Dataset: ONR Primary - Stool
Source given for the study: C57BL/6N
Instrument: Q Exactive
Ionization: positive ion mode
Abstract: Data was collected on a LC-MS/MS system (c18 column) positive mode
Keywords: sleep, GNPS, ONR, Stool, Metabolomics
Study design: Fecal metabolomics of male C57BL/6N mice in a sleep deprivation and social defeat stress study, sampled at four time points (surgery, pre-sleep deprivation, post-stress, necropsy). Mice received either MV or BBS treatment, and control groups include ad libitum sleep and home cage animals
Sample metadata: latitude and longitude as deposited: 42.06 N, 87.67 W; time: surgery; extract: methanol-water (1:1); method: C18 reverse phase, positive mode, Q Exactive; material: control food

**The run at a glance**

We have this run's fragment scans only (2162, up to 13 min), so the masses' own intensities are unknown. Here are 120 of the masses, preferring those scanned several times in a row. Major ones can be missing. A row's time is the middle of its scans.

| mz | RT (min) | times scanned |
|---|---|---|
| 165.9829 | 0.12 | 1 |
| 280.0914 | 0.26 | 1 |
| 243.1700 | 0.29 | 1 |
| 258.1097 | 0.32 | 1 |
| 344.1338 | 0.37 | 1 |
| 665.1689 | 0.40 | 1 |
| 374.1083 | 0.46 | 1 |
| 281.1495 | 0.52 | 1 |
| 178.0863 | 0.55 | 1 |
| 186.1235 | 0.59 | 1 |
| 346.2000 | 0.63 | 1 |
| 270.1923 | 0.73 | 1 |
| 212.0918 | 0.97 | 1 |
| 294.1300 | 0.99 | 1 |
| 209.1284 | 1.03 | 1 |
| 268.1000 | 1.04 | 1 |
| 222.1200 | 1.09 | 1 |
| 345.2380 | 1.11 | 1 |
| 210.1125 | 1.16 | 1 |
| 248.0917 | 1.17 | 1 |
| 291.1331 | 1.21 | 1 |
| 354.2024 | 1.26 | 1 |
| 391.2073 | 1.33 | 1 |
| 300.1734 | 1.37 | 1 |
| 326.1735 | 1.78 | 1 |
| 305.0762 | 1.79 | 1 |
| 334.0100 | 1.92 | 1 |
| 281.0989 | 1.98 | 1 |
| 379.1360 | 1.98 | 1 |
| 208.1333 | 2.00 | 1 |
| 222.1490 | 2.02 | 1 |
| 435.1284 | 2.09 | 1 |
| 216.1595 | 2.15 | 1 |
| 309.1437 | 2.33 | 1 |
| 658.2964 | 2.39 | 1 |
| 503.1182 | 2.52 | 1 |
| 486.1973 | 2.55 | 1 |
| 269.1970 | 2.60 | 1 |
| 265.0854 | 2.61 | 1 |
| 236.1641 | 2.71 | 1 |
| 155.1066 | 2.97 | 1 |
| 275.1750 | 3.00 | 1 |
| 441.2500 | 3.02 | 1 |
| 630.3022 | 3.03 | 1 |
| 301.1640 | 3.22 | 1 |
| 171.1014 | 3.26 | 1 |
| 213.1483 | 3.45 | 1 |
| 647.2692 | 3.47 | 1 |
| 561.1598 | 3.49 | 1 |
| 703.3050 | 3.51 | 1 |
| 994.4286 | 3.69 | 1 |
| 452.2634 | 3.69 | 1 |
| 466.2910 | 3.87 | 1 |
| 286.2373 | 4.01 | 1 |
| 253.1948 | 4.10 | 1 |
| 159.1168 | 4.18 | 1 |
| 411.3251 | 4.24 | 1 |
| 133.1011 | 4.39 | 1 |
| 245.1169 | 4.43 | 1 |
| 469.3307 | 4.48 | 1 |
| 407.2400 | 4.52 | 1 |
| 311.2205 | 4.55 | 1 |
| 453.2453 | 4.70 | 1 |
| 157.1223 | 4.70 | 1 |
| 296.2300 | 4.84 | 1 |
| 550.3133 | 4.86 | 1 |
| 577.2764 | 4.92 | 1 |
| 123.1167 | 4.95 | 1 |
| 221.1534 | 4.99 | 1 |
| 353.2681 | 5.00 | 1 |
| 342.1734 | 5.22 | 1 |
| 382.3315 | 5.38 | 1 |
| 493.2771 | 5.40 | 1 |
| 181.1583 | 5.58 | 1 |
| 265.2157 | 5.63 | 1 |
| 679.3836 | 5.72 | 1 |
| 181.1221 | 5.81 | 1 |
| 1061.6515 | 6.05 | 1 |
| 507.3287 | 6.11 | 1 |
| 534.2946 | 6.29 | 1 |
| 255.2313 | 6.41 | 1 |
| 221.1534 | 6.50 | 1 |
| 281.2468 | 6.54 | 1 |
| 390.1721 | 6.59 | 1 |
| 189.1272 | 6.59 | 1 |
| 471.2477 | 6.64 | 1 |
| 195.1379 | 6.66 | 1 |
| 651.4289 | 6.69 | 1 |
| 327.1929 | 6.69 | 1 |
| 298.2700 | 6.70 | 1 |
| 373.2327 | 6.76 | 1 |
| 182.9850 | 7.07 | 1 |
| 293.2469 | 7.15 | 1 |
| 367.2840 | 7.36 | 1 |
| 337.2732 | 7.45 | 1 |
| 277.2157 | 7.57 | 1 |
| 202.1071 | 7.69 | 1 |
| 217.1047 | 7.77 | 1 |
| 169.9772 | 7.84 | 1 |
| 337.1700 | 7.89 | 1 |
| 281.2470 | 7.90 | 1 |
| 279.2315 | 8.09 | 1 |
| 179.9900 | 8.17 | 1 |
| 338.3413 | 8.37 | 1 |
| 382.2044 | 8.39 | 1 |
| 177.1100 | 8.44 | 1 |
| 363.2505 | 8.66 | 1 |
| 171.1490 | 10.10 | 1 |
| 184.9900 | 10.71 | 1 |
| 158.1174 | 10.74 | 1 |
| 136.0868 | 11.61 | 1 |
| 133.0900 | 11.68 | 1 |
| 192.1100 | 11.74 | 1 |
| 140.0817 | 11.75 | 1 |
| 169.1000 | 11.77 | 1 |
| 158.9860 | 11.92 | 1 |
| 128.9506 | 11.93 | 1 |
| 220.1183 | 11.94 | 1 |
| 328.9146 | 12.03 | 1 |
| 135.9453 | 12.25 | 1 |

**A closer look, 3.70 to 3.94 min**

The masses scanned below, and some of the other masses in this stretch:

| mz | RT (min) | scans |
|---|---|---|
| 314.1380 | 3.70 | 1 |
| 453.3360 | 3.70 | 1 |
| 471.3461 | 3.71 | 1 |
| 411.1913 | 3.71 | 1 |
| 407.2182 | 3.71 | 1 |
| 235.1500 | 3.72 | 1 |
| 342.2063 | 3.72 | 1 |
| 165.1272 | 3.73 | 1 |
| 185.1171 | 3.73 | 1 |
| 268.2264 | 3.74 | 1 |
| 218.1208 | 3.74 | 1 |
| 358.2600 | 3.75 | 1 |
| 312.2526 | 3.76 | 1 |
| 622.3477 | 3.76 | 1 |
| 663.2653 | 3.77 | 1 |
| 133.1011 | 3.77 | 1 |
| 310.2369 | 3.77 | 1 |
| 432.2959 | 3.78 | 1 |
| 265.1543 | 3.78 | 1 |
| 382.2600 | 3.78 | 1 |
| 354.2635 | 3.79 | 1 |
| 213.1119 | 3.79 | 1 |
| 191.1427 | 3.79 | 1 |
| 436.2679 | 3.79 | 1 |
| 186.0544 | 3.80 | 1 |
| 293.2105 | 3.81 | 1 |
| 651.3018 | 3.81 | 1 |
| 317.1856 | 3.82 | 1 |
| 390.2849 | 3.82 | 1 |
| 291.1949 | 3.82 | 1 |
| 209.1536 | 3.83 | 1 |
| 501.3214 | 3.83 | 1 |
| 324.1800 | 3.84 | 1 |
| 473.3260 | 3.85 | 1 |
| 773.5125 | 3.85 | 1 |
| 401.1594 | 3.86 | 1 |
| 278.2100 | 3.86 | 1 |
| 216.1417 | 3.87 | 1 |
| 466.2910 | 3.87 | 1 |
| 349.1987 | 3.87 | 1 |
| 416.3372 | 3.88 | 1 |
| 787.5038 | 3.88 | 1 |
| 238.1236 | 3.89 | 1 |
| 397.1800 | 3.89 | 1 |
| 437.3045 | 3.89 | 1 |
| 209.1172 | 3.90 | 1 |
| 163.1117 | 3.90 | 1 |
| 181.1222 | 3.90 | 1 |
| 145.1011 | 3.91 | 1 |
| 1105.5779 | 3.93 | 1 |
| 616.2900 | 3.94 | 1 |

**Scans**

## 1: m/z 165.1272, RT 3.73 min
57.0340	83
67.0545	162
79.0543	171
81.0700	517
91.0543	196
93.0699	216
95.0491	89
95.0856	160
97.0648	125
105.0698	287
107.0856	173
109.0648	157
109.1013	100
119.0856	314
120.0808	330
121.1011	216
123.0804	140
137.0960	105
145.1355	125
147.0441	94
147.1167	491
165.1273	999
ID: Losses from the precursor: H2O to 147.1167, C3H6 to 123.0804, C2H6O to 119.0856, C4H8 to 109.0648. Fragments with one fitting formula: 147.1167 C11H15+, 137.0960 C9H13O+, 123.0804 C8H11O+, 121.1011 C9H13+, 120.0808 C8H10N+, 119.0856 C9H11+, 109.1013 C8H13+, 109.0648 C7H9O+, 107.0856 C8H11+, 105.0698 C8H9+, 97.0648 C6H9O+, 95.0856 C7H11+, 95.0491 C6H7O+, 93.0699 C7H9+, 91.0543 C7H7+, 81.0700 C6H9+, 79.0543 C6H7+, 67.0545 C5H7+, 57.0340 C3H5O+. No confident formula. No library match.

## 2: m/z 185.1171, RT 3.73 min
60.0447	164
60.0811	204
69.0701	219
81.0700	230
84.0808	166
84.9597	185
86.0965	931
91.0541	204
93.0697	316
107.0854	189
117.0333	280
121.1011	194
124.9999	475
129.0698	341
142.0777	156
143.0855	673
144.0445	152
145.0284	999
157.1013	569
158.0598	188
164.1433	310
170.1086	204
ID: Losses from the precursor: CH2O2 + H2O to 121.1011. Fragments with one fitting formula: 121.1011 C9H13+, 107.0854 C8H11+, 93.0697 C7H9+, 81.0700 C6H9+, 69.0701 C5H9+, 60.0811 C3H10N+. No confident formula. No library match.

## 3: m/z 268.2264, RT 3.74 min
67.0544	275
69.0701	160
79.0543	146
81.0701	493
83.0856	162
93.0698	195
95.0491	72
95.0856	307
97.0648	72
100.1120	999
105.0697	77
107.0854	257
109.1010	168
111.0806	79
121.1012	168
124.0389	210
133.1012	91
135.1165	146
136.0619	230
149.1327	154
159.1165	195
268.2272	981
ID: Best ion formula, uncertain: C16H30NO2+.
Assigned peaks:
- m/z 67.0544 C5H7+
- m/z 69.0701 C5H9+
- m/z 79.0543 C6H7+
- m/z 81.0701 C6H9+
- m/z 83.0856 C6H11+
- m/z 93.0698 C7H9+
- m/z 95.0491 C6H7O+
- m/z 95.0856 C7H11+
- m/z 97.0648 C6H9O+
- m/z 100.1120 C6H14N+
- m/z 105.0697 C8H9+
- m/z 107.0854 C8H11+
- m/z 109.1010 C8H13+
- m/z 111.0806 C7H11O+
- m/z 121.1012 C9H13+
- m/z 133.1012 C10H13+
- m/z 135.1165 C10H15+
- m/z 149.1327 C11H17+
- m/z 268.2272 C16H30NO2+ precursor

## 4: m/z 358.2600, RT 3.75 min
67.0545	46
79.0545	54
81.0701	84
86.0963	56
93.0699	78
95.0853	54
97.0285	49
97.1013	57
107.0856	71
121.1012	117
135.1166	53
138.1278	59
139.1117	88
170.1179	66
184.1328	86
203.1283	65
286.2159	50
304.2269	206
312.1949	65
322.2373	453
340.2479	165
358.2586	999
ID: Ion C19H36NO5+, likely [M+H]+ of C19H35NO5; structure open.
Assigned peaks:
- m/z 67.0545 C5H7+
- m/z 79.0545 C6H7+
- m/z 81.0701 C6H9+
- m/z 86.0963 C5H12N+
- m/z 93.0699 C7H9+
- m/z 95.0853 C7H11+
- m/z 97.0285 C5H5O2+
- m/z 97.1013 C7H13+
- m/z 107.0856 C8H11+
- m/z 121.1012 C9H13+
- m/z 135.1166 C10H15+
- m/z 138.1278 C9H16N+
- m/z 139.1117 C9H15O+
- m/z 170.1179 C9H16NO2+
- m/z 184.1328 C10H18NO2+
- m/z 203.1283 C10H19O4+
- m/z 286.2159 C19H28NO+
- m/z 304.2269 C19H30NO2+
- m/z 322.2373 C19H32NO3+
- m/z 340.2479 C19H34NO4+
- m/z 358.2586 C19H36NO5+ precursor

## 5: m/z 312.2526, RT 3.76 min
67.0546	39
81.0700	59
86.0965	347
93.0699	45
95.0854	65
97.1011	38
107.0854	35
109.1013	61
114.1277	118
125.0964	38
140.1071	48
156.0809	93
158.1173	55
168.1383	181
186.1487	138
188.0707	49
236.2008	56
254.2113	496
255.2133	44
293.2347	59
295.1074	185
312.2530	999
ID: Best ion formula, uncertain: C18H34NO3+.
Assigned peaks:
- m/z 67.0546 C5H7+
- m/z 81.0700 C6H9+
- m/z 86.0965 C5H12N+
- m/z 93.0699 C7H9+
- m/z 95.0854 C7H11+
- m/z 97.1011 C7H13+
- m/z 107.0854 C8H11+
- m/z 109.1013 C8H13+
- m/z 114.1277 C7H16N+
- m/z 125.0964 C8H13O+
- m/z 140.1071 C8H14NO+
- m/z 158.1173 C8H16NO2+
- m/z 168.1383 C10H18NO+
- m/z 186.1487 C10H20NO2+
- m/z 236.2008 C15H26NO+
- m/z 254.2113 C15H28NO2+
- m/z 293.2347 C18H31NO2+•
- m/z 312.2530 C18H34NO3+ precursor

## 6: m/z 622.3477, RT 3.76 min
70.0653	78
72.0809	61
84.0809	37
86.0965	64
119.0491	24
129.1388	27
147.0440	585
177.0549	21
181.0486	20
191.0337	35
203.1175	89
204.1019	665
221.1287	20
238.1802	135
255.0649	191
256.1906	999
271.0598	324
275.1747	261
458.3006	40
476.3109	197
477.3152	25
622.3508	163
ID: Fragments with one fitting formula: 86.0965 C5H12N+, 72.0809 C4H10N+, 70.0653 C4H8N+. Candidate ion formulas, none certain: C35H48N3O7+, score 0.19. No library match.

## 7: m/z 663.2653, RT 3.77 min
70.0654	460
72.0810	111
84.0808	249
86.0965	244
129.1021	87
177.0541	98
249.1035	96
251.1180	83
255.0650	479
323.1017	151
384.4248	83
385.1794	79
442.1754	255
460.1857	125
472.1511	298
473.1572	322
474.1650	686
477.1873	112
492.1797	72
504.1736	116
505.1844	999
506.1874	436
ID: Losses from the precursor: C8H13NO5 to 460.1857. Fragments with one fitting formula: 129.1021 C6H13N2O+, 86.0965 C5H12N+, 84.0808 C5H10N+, 72.0810 C4H10N+, 70.0654 C4H8N+. No confident formula. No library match.

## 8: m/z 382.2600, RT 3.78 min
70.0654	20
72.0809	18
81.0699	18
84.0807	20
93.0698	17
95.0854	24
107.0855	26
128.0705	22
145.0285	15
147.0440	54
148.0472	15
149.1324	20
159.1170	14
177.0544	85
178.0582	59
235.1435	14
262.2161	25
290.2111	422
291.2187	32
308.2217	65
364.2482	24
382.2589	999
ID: Best ion formula, uncertain: C21H36NO5+.
Assigned peaks:
- m/z 70.0654 C4H8N+
- m/z 72.0809 C4H10N+
- m/z 81.0699 C6H9+
- m/z 84.0807 C5H10N+
- m/z 95.0854 C7H11+
- m/z 107.0855 C8H11+
- m/z 128.0705 C6H10NO2+
- m/z 147.0440 C9H7O2+
- m/z 149.1324 C11H17+
- m/z 177.0544 C10H9O3+
- m/z 262.2161 C17H28NO+
- m/z 290.2111 C18H28NO2+
- m/z 308.2217 C18H30NO3+
- m/z 364.2482 C21H34NO4+
- m/z 382.2589 C21H36NO5+ precursor

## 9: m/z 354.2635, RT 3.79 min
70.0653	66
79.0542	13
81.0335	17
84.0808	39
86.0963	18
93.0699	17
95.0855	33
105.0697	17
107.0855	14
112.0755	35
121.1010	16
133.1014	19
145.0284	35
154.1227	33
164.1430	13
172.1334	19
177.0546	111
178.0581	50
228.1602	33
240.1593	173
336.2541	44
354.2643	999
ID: Best ion formula, uncertain: C20H36NO4+.
Assigned peaks:
- m/z 70.0653 C4H8N+
- m/z 79.0542 C6H7+
- m/z 81.0335 C5H5O+
- m/z 84.0808 C5H10N+
- m/z 86.0963 C5H12N+
- m/z 93.0699 C7H9+
- m/z 95.0855 C7H11+
- m/z 105.0697 C8H9+
- m/z 107.0855 C8H11+
- m/z 112.0755 C6H10NO+
- m/z 121.1010 C9H13+
- m/z 133.1014 C10H13+
- m/z 145.0284 C9H5O2+
- m/z 154.1227 C9H16NO+
- m/z 164.1430 C11H18N+
- m/z 172.1334 C9H18NO2+
- m/z 177.0546 C10H9O3+
- m/z 228.1602 C12H22NO3+
- m/z 240.1593 C13H22NO3+
- m/z 336.2541 C20H34NO3+
- m/z 354.2643 C20H36NO4+ precursor

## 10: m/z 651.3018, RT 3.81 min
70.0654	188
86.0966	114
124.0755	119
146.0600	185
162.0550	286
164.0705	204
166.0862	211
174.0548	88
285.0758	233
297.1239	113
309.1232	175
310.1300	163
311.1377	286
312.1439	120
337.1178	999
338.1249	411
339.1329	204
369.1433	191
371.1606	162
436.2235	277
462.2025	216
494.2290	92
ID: Fragments with one fitting formula: 124.0755 C7H10NO+, 86.0966 C5H12N+, 70.0654 C4H8N+. No confident formula. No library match.

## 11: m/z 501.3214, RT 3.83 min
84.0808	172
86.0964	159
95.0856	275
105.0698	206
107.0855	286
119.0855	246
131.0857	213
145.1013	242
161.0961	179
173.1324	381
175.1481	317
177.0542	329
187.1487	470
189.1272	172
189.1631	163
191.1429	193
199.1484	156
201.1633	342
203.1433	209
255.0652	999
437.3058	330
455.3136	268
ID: The ion is best explained as C30H45O6+.
Assigned peaks:
- m/z 95.0856 C7H11+
- m/z 105.0698 C8H9+
- m/z 107.0855 C8H11+
- m/z 119.0855 C9H11+
- m/z 131.0857 C10H11+
- m/z 145.1013 C11H13+
- m/z 161.0961 C11H13O+
- m/z 173.1324 C13H17+
- m/z 175.1481 C13H19+
- m/z 177.0542 C10H9O3+
- m/z 187.1487 C14H19+
- m/z 189.1272 C13H17O+
- m/z 189.1631 C14H21+
- m/z 191.1429 C13H19O+
- m/z 199.1484 C15H19+
- m/z 201.1633 C15H21+
- m/z 203.1433 C14H19O+
- m/z 255.0652 C15H11O4+
- m/z 437.3058 C29H41O3+
- m/z 455.3136 C29H43O4+

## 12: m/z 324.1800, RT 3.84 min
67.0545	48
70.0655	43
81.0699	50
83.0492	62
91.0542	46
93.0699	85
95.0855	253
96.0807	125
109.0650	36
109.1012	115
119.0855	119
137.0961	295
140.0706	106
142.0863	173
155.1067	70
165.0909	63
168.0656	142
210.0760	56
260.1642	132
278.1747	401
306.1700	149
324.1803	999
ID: Ion C17H26NO5+, likely [M+H]+ of C17H25NO5; structure open.
Assigned peaks:
- m/z 67.0545 C5H7+
- m/z 70.0655 C4H8N+
- m/z 81.0699 C6H9+
- m/z 83.0492 C5H7O+
- m/z 91.0542 C7H7+
- m/z 93.0699 C7H9+
- m/z 95.0855 C7H11+
- m/z 96.0807 C6H10N+
- m/z 109.0650 C7H9O+
- m/z 109.1012 C8H13+
- m/z 119.0855 C9H11+
- m/z 137.0961 C9H13O+
- m/z 140.0706 C7H10NO2+
- m/z 142.0863 C7H12NO2+
- m/z 155.1067 C9H15O2+
- m/z 165.0909 C10H13O2+
- m/z 168.0656 C8H10NO3+
- m/z 210.0760 C10H12NO4+
- m/z 260.1642 C16H22NO2+
- m/z 278.1747 C16H24NO3+
- m/z 306.1700 C17H24NO4+
- m/z 324.1803 C17H26NO5+ precursor

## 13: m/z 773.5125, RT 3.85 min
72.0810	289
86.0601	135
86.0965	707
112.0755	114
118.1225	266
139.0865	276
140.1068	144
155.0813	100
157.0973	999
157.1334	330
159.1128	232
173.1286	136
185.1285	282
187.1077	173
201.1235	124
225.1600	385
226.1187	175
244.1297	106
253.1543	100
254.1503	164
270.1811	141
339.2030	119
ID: Best ion formula, uncertain: C36H69N8O10+.
Assigned peaks:
- m/z 72.0810 C4H10N+
- m/z 86.0601 C4H8NO+
- m/z 86.0965 C5H12N+
- m/z 112.0755 C6H10NO+
- m/z 118.1225 C6H16NO+
- m/z 139.0865 C7H11N2O+
- m/z 140.1068 C8H14NO+
- m/z 155.0813 C7H11N2O2+
- m/z 157.0973 C7H13N2O2+
- m/z 157.1334 C8H17N2O+
- m/z 159.1128 C7H15N2O2+
- m/z 173.1286 C8H17N2O2+
- m/z 185.1285 C9H17N2O2+
- m/z 187.1077 C8H15N2O3+
- m/z 201.1235 C9H17N2O3+
- m/z 225.1600 C12H21N2O2+
- m/z 226.1187 C10H16N3O3+
- m/z 253.1543 C13H21N2O3+
- m/z 254.1503 C12H20N3O3+
- m/z 270.1811 C13H24N3O3+

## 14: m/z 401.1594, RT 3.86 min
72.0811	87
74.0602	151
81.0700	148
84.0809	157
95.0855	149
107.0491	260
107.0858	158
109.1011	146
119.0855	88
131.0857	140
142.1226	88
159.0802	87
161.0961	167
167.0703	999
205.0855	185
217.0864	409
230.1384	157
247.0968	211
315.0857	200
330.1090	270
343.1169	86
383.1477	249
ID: Fragments with one fitting formula: 142.1226 C8H16NO+, 131.0857 C10H11+, 119.0855 C9H11+, 109.1011 C8H13+, 107.0858 C8H11+, 107.0491 C7H7O+, 95.0855 C7H11+, 84.0809 C5H10N+, 81.0700 C6H9+, 74.0602 C3H8NO+, 72.0811 C4H10N+. No confident formula. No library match.

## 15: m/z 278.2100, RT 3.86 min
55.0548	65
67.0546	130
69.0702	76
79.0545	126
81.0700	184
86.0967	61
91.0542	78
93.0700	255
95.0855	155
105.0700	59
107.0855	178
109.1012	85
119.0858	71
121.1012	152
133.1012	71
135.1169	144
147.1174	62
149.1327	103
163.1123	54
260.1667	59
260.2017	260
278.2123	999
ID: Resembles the [M+H]+ spectrum of FA 18:4 (m/z 277.2162); the precursor differs by +N -CH. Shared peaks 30, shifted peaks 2. That gives C17H27NO2 ([M+H]+). The formula is firmer than the structure.
Assigned peaks:
- m/z 55.0548 C4H7+
- m/z 67.0546 C5H7+
- m/z 69.0702 C5H9+
- m/z 79.0545 C6H7+
- m/z 81.0700 C6H9+
- m/z 86.0967 C5H12N+
- m/z 91.0542 C7H7+
- m/z 93.0700 C7H9+
- m/z 95.0855 C7H11+
- m/z 105.0700 C8H9+
- m/z 107.0855 C8H11+
- m/z 109.1012 C8H13+
- m/z 119.0858 C9H11+
- m/z 121.1012 C9H13+
- m/z 133.1012 C10H13+
- m/z 135.1169 C10H15+
- m/z 147.1174 C11H15+
- m/z 149.1327 C11H17+
- m/z 163.1123 C11H15O+
- m/z 260.2017 C17H26NO+
- m/z 278.2123 C17H28NO2+ precursor

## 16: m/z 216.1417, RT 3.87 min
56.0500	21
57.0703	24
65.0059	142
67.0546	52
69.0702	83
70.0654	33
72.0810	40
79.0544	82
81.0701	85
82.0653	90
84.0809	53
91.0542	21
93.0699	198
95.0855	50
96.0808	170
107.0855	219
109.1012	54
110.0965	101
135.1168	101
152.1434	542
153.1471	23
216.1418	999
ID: Ion C11H22NOS+, likely [M+H]+ of C11H21NOS; structure open.
Assigned peaks:
- m/z 57.0703 C4H9+
- m/z 65.0059 CH5OS+
- m/z 67.0546 C5H7+
- m/z 69.0702 C5H9+
- m/z 70.0654 C4H8N+
- m/z 72.0810 C4H10N+
- m/z 79.0544 C6H7+
- m/z 81.0701 C6H9+
- m/z 82.0653 C5H8N+
- m/z 84.0809 C5H10N+
- m/z 93.0699 C7H9+
- m/z 95.0855 C7H11+
- m/z 96.0808 C6H10N+
- m/z 107.0855 C8H11+
- m/z 109.1012 C8H13+
- m/z 110.0965 C7H12N+
- m/z 135.1168 C10H15+
- m/z 152.1434 C10H18N+
- m/z 216.1418 C11H22NOS+ precursor

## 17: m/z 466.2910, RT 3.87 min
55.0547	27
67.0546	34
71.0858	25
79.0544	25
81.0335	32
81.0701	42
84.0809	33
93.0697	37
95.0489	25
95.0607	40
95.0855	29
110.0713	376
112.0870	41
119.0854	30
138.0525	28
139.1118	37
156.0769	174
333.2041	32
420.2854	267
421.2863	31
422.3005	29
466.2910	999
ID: Best ion formula, uncertain: C24H40N3O6+.
Assigned peaks:
- m/z 55.0547 C4H7+
- m/z 67.0546 C5H7+
- m/z 71.0858 C5H11+
- m/z 79.0544 C6H7+
- m/z 81.0335 C5H5O+
- m/z 81.0701 C6H9+
- m/z 84.0809 C5H10N+
- m/z 93.0697 C7H9+
- m/z 95.0489 C6H7O+
- m/z 95.0607 C5H7N2+
- m/z 95.0855 C7H11+
- m/z 110.0713 C5H8N3+
- m/z 112.0870 C5H10N3+
- m/z 119.0854 C9H11+
- m/z 139.1118 C9H15O+
- m/z 156.0769 C6H10N3O2+
- m/z 420.2854 C23H38N3O4+
- m/z 422.3005 C23H40N3O4+
- m/z 466.2910 C24H40N3O6+ precursor

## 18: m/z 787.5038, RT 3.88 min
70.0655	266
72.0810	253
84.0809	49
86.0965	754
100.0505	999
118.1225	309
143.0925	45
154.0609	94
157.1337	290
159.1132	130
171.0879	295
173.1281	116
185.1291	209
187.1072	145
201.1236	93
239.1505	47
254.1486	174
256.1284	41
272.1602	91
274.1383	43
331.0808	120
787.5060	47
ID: Fragments with one fitting formula: 159.1132 C7H15N2O2+, 157.1337 C8H17N2O+, 154.0609 C6H8N3O2+, 118.1225 C6H16NO+, 100.0505 C3H6N3O+, 86.0965 C5H12N+, 72.0810 C4H10N+, 70.0655 C4H8N+. No confident formula. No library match.

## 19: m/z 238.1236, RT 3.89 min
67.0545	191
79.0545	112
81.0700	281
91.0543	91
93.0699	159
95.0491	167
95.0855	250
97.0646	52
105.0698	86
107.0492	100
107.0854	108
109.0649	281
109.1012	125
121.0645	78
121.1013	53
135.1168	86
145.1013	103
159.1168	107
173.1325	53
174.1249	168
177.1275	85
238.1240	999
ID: Elutes with scan 16, and together they fit one molecule, C11H21NOS, as [M+H]+ there and [M+Na]+ here. So this ion is probably C11H21NNaOS+.
Assigned peaks:
- m/z 67.0545 C5H7+
- m/z 79.0545 C6H7+
- m/z 81.0700 C6H9+
- m/z 91.0543 C7H7+
- m/z 93.0699 C7H9+
- m/z 95.0491 C6H7O+
- m/z 95.0855 C7H11+
- m/z 97.0646 C6H9O+
- m/z 105.0698 C8H9+
- m/z 107.0492 C7H7O+
- m/z 107.0854 C8H11+
- m/z 109.0649 C7H9O+
- m/z 109.1012 C8H13+
- m/z 121.0645 C8H9O+
- m/z 121.1013 C9H13+
- m/z 135.1168 C10H15+
- m/z 174.1249 C10H17NNa+
- m/z 238.1240 C11H21NNaOS+ precursor

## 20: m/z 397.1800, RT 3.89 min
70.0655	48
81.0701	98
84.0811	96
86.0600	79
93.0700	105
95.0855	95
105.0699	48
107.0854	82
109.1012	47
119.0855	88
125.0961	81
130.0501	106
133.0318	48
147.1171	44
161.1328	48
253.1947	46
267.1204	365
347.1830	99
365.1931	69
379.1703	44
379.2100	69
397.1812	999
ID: Losses from the precursor: H2O to 379.1703. Fragments with one fitting formula: 161.1328 C12H17+, 147.1171 C11H15+, 130.0501 C5H8NO3+, 125.0961 C8H13O+, 119.0855 C9H11+, 109.1012 C8H13+, 107.0854 C8H11+, 105.0699 C8H9+, 95.0855 C7H11+, 93.0700 C7H9+, 86.0600 C4H8NO+, 84.0811 C5H10N+, 81.0701 C6H9+, 70.0655 C4H8N+. No confident formula. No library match.

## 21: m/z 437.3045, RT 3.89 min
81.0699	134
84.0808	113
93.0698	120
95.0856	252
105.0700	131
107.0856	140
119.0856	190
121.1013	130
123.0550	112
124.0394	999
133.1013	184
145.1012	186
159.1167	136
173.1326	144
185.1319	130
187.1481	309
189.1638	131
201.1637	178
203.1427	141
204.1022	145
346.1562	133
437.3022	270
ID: Fragments with one fitting formula: 173.1326 C13H17+, 159.1167 C12H15+, 145.1012 C11H13+, 133.1013 C10H13+, 124.0394 C6H6NO2+, 123.0550 C6H7N2O+, 121.1013 C9H13+, 119.0856 C9H11+, 107.0856 C8H11+, 105.0700 C8H9+, 95.0856 C7H11+, 93.0698 C7H9+, 84.0808 C5H10N+, 81.0699 C6H9+. Candidate ion formulas, none certain: C21H45N2O5S+, score 0.09. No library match.

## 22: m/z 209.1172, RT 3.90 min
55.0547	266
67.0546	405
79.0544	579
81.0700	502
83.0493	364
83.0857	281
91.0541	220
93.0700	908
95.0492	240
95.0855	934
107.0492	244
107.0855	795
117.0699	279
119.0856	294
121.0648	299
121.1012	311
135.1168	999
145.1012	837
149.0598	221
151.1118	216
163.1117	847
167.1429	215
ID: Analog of Dihydroactinidiolide (CC1(C)CCCC2(C)OC(=O)C=C12); mass difference +27.9949, +CO. (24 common, 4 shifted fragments) That gives C12H16O3 ([M+H]+). The scaffold is a hypothesis.
Assigned peaks:
- m/z 55.0547 C4H7+
- m/z 67.0546 C5H7+
- m/z 79.0544 C6H7+
- m/z 81.0700 C6H9+
- m/z 83.0493 C5H7O+
- m/z 91.0541 C7H7+
- m/z 93.0700 C7H9+
- m/z 95.0492 C6H7O+
- m/z 95.0855 C7H11+
- m/z 107.0492 C7H7O+
- m/z 107.0855 C8H11+
- m/z 117.0699 C9H9+
- m/z 119.0856 C9H11+
- m/z 121.0648 C8H9O+
- m/z 121.1012 C9H13+
- m/z 135.1168 C10H15+
- m/z 145.1012 C11H13+
- m/z 149.0598 C9H9O2+
- m/z 163.1117 C11H15O+

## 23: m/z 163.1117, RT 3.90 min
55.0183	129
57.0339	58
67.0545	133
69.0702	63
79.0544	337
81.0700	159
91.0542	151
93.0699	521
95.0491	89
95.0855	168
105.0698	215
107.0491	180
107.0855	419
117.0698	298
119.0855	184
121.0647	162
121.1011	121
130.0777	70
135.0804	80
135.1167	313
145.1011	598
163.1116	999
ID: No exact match. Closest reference: Dihydrojasmonic Acid, CCCCCC1C(=O)CCC1CC(=O)O ([M+H-2H2O]+ 177.1274), shifted by -14.0157 (-CH2). (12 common, 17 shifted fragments) Ion formula C11H15O+. The formula is firmer than the structure.
Assigned peaks:
- m/z 55.0183 C3H3O+
- m/z 57.0339 C3H5O+
- m/z 67.0545 C5H7+
- m/z 69.0702 C5H9+
- m/z 79.0544 C6H7+
- m/z 81.0700 C6H9+
- m/z 91.0542 C7H7+
- m/z 93.0699 C7H9+
- m/z 95.0491 C6H7O+
- m/z 95.0855 C7H11+
- m/z 105.0698 C8H9+
- m/z 107.0491 C7H7O+
- m/z 107.0855 C8H11+
- m/z 117.0698 C9H9+
- m/z 119.0855 C9H11+
- m/z 121.0647 C8H9O+
- m/z 121.1011 C9H13+
- m/z 130.0777 C10H10+•
- m/z 135.0804 C9H11O+
- m/z 135.1167 C10H15+
- m/z 145.1011 C11H13+
- m/z 163.1116 C11H15O+ precursor

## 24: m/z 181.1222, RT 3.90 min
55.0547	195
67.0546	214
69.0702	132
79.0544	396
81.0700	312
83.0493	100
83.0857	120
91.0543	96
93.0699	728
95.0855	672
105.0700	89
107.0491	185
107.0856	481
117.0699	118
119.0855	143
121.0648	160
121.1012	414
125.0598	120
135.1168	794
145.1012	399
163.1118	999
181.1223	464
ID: Ion C11H17O2+, likely [M+H]+ of C11H16O2; structure open.
Assigned peaks:
- m/z 55.0547 C4H7+
- m/z 67.0546 C5H7+
- m/z 69.0702 C5H9+
- m/z 79.0544 C6H7+
- m/z 81.0700 C6H9+
- m/z 83.0493 C5H7O+
- m/z 83.0857 C6H11+
- m/z 91.0543 C7H7+
- m/z 93.0699 C7H9+
- m/z 95.0855 C7H11+
- m/z 105.0700 C8H9+
- m/z 107.0491 C7H7O+
- m/z 107.0856 C8H11+
- m/z 117.0699 C9H9+
- m/z 119.0855 C9H11+
- m/z 121.0648 C8H9O+
- m/z 121.1012 C9H13+
- m/z 125.0598 C7H9O2+
- m/z 135.1168 C10H15+
- m/z 145.1012 C11H13+
- m/z 163.1118 C11H15O+
- m/z 181.1223 C11H17O2+ precursor

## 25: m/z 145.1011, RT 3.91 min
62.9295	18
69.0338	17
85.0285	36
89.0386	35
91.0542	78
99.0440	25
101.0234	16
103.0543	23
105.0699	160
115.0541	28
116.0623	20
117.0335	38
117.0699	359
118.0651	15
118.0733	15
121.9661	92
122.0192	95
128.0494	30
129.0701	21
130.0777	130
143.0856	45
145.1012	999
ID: Comes out with scan 24, and together they fit one molecule, C11H16O2, as [M+H]+ there and [M+H-2H2O]+ here. So this ion is probably C11H13+.
Assigned peaks:
- m/z 89.0386 C7H5+
- m/z 91.0542 C7H7+
- m/z 103.0543 C8H7+
- m/z 105.0699 C8H9+
- m/z 115.0541 C9H7+
- m/z 117.0699 C9H9+
- m/z 129.0701 C10H9+
- m/z 130.0777 C10H10+•
- m/z 145.1012 C11H13+ precursor

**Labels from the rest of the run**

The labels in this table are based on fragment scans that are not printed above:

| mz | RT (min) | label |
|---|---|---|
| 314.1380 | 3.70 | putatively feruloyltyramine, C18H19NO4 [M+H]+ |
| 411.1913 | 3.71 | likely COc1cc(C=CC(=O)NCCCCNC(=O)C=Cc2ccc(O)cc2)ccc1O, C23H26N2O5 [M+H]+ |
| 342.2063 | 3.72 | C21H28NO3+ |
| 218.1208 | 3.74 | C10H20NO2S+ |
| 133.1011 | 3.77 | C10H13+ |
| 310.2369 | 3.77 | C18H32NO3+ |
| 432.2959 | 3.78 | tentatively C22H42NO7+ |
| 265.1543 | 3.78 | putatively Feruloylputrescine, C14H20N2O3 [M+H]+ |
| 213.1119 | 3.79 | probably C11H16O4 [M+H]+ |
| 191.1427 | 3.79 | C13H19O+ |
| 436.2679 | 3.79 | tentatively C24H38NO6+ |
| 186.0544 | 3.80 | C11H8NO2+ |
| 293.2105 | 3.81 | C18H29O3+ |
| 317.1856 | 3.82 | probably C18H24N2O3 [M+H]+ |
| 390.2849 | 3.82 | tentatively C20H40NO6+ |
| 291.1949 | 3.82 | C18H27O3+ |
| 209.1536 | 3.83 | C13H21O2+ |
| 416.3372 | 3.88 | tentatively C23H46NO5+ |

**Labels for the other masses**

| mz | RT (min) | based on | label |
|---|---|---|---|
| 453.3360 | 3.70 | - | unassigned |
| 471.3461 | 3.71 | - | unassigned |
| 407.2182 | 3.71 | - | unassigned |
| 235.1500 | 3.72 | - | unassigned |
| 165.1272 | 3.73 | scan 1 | unassigned |
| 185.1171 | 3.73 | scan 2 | unassigned |
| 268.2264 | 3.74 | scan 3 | tentatively C16H30NO2+ |
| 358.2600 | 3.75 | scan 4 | probably C19H35NO5 [M+H]+ |
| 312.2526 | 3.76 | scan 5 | tentatively C18H34NO3+ |
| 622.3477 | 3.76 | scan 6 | unassigned |
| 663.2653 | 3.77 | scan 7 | unassigned |
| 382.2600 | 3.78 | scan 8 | tentatively C21H36NO5+ |
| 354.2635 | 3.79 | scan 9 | tentatively C20H36NO4+ |
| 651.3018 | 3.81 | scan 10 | unassigned |
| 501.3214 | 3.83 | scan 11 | C30H45O6+ |
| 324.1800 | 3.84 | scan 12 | probably C17H25NO5 [M+H]+ |
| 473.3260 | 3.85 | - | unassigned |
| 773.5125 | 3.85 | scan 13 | tentatively C36H69N8O10+ |
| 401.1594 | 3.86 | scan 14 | unassigned |
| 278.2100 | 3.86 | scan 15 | probably C17H27NO2 [M+H]+ |
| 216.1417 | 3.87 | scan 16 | probably C11H21NOS [M+H]+ |
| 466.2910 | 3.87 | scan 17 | tentatively C24H40N3O6+ |
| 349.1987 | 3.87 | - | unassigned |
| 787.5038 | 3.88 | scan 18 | unassigned |
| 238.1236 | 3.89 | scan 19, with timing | probably [M+Na]+ of the molecule that gives 216.1417 (C11H21NOS) |
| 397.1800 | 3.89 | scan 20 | unassigned |
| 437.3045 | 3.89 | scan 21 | unassigned |
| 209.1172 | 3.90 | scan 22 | probably C12H16O3 [M+H]+ |
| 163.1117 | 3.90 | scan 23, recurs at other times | C11H15O+ (perhaps background, or a peak's tail) |
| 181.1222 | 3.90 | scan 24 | probably C11H16O2 [M+H]+ |
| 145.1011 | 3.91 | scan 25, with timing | probably [M+H-2H2O]+ of the molecule that gives 181.1222 (C11H16O2) |
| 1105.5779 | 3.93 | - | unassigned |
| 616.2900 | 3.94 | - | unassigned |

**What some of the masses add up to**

- At 3.87 min, 2 masses probably come from one molecule, C11H21NOS: 216.1417 [M+H]+ and 238.1236 [M+Na]+.
- At 3.90 min, 2 masses probably come from one molecule, C11H16O2: 181.1222 [M+H]+ and 145.1011 [M+H-2H2O]+.